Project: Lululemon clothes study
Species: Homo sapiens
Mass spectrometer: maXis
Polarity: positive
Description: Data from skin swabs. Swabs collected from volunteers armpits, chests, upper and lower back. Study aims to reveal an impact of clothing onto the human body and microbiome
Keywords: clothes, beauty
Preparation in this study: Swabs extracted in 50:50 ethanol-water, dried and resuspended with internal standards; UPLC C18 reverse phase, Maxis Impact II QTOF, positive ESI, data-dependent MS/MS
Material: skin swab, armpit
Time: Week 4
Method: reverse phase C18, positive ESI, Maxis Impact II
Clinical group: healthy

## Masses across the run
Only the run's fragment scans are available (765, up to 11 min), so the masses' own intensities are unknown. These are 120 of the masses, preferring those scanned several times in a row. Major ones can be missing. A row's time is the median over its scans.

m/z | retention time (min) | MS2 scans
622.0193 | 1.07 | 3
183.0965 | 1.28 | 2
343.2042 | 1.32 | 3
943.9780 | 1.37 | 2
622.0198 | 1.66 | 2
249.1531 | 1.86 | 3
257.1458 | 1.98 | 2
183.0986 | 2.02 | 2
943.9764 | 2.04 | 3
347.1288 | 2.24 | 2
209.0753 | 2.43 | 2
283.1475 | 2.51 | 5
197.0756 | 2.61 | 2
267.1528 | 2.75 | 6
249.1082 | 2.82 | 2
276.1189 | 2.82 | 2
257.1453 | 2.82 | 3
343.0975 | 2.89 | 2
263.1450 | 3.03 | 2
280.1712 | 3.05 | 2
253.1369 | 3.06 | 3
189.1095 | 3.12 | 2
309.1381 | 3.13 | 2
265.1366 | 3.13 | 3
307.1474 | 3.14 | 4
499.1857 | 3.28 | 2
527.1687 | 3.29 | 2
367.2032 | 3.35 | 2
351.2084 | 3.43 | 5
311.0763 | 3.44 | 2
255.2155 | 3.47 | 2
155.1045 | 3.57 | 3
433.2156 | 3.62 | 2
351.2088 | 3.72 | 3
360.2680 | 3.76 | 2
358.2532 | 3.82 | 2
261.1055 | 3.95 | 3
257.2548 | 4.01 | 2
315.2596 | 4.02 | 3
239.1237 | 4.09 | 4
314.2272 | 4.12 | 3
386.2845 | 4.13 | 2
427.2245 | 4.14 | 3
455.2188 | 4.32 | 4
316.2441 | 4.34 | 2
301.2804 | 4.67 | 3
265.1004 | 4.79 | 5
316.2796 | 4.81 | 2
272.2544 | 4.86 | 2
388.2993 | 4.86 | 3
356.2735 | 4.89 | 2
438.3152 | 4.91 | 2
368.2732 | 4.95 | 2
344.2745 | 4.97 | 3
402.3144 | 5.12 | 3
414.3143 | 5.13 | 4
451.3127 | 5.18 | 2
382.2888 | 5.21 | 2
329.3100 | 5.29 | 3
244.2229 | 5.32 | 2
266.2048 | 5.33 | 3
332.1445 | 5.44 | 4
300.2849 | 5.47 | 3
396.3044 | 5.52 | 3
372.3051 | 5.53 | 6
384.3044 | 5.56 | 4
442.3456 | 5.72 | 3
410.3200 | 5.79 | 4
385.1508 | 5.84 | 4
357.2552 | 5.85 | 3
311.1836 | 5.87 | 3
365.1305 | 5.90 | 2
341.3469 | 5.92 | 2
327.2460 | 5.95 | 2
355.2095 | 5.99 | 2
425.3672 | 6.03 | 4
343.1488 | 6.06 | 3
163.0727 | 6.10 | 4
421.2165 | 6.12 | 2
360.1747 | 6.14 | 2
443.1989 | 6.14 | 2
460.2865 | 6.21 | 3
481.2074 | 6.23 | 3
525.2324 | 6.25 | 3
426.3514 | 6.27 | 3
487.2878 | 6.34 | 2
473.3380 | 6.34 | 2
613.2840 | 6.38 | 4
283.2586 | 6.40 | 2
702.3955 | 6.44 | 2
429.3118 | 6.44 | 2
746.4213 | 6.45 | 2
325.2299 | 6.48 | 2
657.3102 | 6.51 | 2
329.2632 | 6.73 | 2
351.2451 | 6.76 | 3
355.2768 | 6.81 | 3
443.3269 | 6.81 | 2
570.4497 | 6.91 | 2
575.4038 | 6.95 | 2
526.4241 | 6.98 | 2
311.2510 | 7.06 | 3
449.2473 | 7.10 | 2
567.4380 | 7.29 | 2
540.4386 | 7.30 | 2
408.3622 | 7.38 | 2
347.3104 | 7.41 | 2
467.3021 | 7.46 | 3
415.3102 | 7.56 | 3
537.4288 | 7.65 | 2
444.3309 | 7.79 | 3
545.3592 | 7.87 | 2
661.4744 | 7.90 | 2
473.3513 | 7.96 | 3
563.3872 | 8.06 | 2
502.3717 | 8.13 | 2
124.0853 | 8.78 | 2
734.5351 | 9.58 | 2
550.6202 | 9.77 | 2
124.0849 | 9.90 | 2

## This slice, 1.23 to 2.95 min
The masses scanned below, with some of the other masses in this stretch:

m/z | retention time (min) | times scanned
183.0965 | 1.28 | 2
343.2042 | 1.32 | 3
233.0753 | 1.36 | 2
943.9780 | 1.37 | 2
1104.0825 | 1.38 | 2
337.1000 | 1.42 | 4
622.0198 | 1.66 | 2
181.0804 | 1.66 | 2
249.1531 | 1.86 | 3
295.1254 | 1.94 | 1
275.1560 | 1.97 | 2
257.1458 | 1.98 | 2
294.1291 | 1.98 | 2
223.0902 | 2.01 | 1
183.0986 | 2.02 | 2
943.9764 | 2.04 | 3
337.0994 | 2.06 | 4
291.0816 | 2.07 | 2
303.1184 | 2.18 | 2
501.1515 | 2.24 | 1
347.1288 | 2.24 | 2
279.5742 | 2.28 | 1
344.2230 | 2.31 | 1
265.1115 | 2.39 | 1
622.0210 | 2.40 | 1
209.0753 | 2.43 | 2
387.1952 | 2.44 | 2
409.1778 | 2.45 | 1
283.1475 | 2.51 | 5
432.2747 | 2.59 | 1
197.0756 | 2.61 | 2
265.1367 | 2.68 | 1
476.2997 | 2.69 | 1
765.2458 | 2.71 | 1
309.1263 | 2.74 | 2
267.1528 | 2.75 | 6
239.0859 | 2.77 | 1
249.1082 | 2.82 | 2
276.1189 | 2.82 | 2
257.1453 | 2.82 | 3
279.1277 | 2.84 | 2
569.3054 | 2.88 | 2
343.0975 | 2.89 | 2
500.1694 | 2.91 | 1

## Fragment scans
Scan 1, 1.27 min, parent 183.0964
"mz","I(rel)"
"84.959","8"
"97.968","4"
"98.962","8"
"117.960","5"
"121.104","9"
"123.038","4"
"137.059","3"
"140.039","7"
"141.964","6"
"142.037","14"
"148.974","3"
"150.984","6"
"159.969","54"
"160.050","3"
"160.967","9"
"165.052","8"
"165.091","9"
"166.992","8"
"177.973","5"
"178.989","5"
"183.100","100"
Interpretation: Reads as inorganic or metal-containing ion. A better scan would help confirm this.

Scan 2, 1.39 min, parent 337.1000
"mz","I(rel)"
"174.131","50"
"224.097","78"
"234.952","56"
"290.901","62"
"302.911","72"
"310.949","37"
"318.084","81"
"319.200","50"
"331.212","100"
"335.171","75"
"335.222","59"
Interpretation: Tentative composition C18H18NaO5+. This ion alone may not settle the call.

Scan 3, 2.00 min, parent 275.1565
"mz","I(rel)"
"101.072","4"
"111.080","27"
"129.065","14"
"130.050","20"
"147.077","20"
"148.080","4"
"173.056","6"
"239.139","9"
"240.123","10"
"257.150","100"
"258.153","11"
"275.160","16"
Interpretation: Tentatively N(2)-(3-hydroxy-3-methylhexanoyl)-glutamine, CCCC(C)(O)CC(=O)NC(CCC(N)=O)C(=O)O (C12H22N2O5, [M+H]+). Class: Carboxylic acids and derivatives.
Assigned peaks: 111.080 C7H11O+ (loss of C5H12N2O4); 129.065 C5H9N2O2+ (loss of C7H14O3); 130.050 C5H8NO3+ (loss of C7H15NO2); 147.077 C5H11N2O3+ (loss of C7H12O2); 173.056 C6H9N2O4+ (loss of C6H14O); 239.139 C12H19N2O3+ (loss of 2 H2O); 240.123 C12H18NO4+ (loss of H2O + NH3); 257.150 C12H21N2O4+ (loss of H2O); 275.160 precursor
Structure candidates for C12H22N2O5 [M+H]+, most likely first: N(2)-(3-hydroxy-3-methylhexanoyl)-glutamine, CCCC(C)(O)CC(=O)NC(CCC(N)=O)C(=O)O (60%); something else (40%)

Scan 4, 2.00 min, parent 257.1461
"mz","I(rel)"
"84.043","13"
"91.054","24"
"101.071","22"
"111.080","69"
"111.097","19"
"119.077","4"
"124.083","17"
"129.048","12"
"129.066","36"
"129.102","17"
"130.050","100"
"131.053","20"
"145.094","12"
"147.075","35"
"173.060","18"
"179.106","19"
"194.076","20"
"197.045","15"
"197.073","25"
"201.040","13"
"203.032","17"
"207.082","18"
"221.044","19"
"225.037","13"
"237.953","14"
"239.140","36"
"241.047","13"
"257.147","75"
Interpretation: Likely formula C12H20N2O4 ([M+H]+, ion C12H21N2O4+). Class: Carboxylic acids and derivatives. A better scan would help confirm this.
Assigned peaks: 84.043 C4H6NO+ (loss of C8H15NO3); 91.054 C7H7+ (loss of C5H14N2O4); 101.071 C4H9N2O+ (loss of C8H12O3); 111.080 C7H11O+ (loss of C5H10N2O3); 129.066 C5H9N2O2+ (loss of C7H12O2); 129.102 C6H13N2O+ (loss of C6H8O3); 130.050 C5H8NO3+ (loss of C7H13NO); 147.075 C5H11N2O3+ (loss of C7H10O); 179.106 C11H15O2+ (loss of CH6N2O2); 239.140 C12H19N2O3+ (loss of H2O); 257.147 precursor
Structure candidates for C12H20N2O4 [M+H]+, most likely first: N(2)-[(2E)-3-methylhex-2-enoyl]-glutamine, CCCC(C)=CC(=O)NC(CCC(N)=O)C(=O)O (7%); 5-amino-2-(hept-2-enoylamino)-5-oxopentanoic acid, CCCCC=CC(=O)NC(CCC(N)=O)C(=O)O (in silico) (4%); something else (89%)

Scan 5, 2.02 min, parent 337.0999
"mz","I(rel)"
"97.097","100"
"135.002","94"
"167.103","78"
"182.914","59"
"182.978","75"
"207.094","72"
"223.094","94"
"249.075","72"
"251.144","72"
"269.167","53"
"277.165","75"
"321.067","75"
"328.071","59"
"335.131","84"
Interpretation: Tentative composition C18H18NaO5+. This ion alone may not settle the call.

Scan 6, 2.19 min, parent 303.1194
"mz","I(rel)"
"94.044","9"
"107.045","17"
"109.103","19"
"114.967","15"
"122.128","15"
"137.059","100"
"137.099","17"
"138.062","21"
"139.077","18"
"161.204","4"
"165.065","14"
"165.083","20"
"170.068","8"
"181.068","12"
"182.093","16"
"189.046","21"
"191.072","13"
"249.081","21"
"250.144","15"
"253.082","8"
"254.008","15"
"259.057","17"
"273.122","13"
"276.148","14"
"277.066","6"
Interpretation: Tentative composition C17H19O5+. A better scan would help confirm this. Much of the strong signal is not assigned to this ion.

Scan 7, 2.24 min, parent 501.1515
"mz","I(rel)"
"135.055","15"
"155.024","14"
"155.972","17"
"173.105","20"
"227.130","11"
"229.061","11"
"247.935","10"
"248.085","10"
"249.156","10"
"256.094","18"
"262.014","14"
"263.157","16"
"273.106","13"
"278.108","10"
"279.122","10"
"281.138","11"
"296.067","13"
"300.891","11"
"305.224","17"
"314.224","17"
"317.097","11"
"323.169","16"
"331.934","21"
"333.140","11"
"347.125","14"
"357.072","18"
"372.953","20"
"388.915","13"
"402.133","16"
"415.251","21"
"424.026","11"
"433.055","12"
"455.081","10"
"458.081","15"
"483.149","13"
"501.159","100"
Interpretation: Tentative composition C20H30NaO13+. This ion alone may not settle the call. Much of the strong signal is not assigned to this ion.

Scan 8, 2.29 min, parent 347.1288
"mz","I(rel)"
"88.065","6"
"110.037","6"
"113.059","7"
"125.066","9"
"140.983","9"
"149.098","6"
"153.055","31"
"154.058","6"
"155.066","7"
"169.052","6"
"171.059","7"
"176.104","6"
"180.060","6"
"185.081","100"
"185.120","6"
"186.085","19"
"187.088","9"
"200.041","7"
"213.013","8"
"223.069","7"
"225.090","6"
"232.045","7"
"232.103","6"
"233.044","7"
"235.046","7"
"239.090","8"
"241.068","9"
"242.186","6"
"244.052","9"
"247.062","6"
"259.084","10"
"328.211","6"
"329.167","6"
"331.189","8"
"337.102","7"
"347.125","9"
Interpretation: Likely formula C15H22O9 ([M+H]+, ion C15H23O9+). A better scan would help confirm this.
Assigned peaks: 113.059 C6H9O2+; 153.055 C8H9O3+ (loss of C7H14O6); 169.052 C8H9O4+ (loss of C7H14O5); 185.081 C9H13O4+ (loss of C6H10O5); 233.044 C12H9O5+; 235.046 C8H11O8+ (loss of C7H12O); 239.090 C12H15O5+ (loss of C3H8O4); 241.068 C11H13O6+ (loss of C4H10O3); 247.062 C13H11O5+; 259.084 C11H15O7+ (loss of C4H8O2)

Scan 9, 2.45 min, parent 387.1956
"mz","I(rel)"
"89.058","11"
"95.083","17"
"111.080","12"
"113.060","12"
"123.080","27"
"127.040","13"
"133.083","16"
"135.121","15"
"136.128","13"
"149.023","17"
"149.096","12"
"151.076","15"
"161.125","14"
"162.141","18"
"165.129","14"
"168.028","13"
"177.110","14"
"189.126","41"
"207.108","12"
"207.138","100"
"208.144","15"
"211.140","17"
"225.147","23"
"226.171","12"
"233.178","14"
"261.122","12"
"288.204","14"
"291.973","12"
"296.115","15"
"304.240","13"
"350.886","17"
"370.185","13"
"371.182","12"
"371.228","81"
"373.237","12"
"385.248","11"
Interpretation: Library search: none. No formula scored well. Fragments with one fitting formula: 89.058 C4H9O2+.

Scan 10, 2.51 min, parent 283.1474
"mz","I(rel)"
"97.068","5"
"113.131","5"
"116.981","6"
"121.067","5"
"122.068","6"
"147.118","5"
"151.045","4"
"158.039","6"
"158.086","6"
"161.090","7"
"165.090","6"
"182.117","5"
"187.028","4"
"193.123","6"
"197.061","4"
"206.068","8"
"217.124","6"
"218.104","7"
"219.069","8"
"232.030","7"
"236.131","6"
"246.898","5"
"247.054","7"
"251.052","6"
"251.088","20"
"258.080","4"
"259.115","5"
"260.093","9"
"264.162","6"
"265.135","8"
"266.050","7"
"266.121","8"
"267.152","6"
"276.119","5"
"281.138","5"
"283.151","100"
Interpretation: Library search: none. No formula scored well. Neutral losses: NH3 to 266.121, H2O to 265.135. Fragments with one fitting formula: 113.131 C8H17+.

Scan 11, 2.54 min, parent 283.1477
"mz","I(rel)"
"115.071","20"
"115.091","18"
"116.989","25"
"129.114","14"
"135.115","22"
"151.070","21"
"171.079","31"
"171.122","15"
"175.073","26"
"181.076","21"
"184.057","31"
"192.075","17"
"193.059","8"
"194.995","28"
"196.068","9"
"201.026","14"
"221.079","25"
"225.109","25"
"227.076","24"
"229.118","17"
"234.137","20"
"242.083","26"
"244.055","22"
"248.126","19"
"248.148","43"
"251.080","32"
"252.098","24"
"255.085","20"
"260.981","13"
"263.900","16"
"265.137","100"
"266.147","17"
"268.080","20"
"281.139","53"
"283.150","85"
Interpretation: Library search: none. No formula scored well. Neutral losses: H2O to 265.137, 3 H2O to 229.118.

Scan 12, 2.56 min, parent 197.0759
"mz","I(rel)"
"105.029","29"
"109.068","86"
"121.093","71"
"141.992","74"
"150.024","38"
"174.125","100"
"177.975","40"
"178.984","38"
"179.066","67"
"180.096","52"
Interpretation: Tentative composition C8H14NaO4+. A better scan would help confirm this.

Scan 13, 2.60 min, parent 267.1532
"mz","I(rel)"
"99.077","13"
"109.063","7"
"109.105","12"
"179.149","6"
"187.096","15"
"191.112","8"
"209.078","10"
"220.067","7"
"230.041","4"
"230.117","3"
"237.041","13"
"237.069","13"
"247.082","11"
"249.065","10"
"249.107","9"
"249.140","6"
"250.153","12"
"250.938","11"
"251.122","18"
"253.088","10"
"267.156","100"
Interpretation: Tentative composition C13H24NaO4+. A better scan would help confirm this.

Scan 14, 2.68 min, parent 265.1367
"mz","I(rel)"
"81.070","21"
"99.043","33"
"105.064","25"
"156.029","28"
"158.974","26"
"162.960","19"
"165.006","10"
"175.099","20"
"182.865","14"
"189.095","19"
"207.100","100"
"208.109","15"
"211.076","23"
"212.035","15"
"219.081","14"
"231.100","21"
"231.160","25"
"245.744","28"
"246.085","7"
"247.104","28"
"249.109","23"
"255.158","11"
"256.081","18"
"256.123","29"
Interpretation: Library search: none. No formula scored well. Fragments with one fitting formula: 105.064 C3H9N2O2+, 81.070 C6H9+.

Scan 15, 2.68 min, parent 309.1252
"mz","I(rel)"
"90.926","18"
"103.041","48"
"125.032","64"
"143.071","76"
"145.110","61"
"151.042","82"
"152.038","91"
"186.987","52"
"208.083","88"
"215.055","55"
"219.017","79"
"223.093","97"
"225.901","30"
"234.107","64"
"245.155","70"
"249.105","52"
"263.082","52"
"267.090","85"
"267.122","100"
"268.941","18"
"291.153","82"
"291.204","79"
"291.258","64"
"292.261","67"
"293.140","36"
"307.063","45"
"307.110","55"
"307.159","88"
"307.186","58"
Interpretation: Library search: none. No formula scored well. Neutral losses: C2H6O to 263.082, C2H4O2 to 249.105.

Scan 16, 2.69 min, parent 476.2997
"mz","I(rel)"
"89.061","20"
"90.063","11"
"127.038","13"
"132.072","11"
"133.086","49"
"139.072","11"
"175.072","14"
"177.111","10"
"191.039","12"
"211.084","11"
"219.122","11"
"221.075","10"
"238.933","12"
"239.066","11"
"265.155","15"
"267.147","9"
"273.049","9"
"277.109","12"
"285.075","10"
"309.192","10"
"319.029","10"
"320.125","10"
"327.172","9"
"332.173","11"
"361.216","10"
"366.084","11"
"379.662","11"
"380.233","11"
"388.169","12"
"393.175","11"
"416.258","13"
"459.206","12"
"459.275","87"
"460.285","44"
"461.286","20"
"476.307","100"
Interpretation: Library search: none. No formula scored well. Neutral losses: NH3 to 459.275. Fragments with one fitting formula: 89.061 C4H9O2+. Possible markers: 89.061 (polyethylene glycol unit).

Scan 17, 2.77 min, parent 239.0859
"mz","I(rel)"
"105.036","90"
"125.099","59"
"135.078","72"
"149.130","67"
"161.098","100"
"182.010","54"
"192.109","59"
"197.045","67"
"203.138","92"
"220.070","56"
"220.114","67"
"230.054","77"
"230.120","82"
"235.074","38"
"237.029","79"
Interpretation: Tentative composition C10H16NaO5+. This ion alone may not settle the call. Much of the strong signal is not assigned to this ion.

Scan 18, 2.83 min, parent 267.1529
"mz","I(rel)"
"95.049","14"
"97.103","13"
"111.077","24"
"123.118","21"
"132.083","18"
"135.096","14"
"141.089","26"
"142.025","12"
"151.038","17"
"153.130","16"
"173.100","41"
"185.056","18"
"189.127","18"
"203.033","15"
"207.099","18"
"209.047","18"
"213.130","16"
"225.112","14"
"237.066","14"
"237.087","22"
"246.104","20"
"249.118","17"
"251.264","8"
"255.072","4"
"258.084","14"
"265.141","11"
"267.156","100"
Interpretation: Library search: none. No formula scored well. Fragments with one fitting formula: 123.118 C9H15+, 97.103 C7H13+.

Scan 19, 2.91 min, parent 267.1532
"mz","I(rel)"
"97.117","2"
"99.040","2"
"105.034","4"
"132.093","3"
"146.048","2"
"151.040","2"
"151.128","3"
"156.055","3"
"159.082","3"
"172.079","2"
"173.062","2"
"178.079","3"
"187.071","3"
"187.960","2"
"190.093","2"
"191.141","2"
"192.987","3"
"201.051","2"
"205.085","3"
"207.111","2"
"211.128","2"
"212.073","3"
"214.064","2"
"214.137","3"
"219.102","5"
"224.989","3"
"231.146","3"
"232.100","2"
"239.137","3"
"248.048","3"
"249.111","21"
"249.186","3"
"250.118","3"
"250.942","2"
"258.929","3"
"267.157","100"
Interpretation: Ion formula C13H24NaO4+; adduct and structure open. A better scan would help confirm this.

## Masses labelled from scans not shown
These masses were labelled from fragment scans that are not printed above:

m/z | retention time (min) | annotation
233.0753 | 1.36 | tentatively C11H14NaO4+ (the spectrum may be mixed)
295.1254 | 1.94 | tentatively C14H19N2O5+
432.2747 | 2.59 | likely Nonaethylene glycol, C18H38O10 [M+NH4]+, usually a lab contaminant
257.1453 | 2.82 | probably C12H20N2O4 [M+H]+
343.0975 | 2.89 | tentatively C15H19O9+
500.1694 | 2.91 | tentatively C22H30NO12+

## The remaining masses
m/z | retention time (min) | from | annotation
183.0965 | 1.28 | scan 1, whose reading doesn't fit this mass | unassigned
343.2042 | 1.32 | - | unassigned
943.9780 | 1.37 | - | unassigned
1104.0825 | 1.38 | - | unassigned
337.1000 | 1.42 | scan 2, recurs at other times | tentatively C18H18NaO5+ (perhaps background, or a peak's tail)
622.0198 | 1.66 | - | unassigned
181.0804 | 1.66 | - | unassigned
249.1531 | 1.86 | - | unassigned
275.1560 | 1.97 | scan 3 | tentatively N(2)-(3-hydroxy-3-methylhexanoyl)-glutamine, C12H22N2O5 [M+H]+
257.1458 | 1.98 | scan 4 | probably C12H20N2O4 [M+H]+
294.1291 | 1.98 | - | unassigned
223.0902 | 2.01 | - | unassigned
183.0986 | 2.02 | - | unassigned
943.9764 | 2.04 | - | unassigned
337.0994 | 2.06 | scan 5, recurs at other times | tentatively C18H18NaO5+ (perhaps background, or a peak's tail)
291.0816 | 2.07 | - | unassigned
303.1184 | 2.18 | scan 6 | tentatively C17H19O5+ (the spectrum may be mixed)
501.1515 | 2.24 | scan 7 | tentatively C20H30NaO13+ (the spectrum may be mixed)
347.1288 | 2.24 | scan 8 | probably C15H22O9 [M+H]+
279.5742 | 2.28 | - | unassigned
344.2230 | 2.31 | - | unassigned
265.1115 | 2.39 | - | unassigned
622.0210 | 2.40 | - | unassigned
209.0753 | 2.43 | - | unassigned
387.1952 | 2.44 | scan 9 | unassigned
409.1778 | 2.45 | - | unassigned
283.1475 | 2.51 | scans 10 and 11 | unassigned
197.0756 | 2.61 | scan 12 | tentatively C8H14NaO4+
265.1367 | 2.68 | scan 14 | unassigned
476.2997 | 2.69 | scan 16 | unassigned
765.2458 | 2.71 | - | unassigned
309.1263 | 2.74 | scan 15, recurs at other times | unassigned (perhaps background, or a peak's tail)
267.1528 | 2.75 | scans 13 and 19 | tentatively C13H24NaO4+
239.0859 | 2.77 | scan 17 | tentatively C10H16NaO5+ (the spectrum may be mixed)
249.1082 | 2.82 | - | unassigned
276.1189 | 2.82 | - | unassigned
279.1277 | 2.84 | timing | probably [M+Na]+ of the molecule that gives 257.1453 (C12H20N2O4)
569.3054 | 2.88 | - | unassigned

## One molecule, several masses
- At 2.82 min, 2 masses probably come from one molecule, C12H20N2O4: 257.1453 [M+H]+ and 279.1277 [M+Na]+.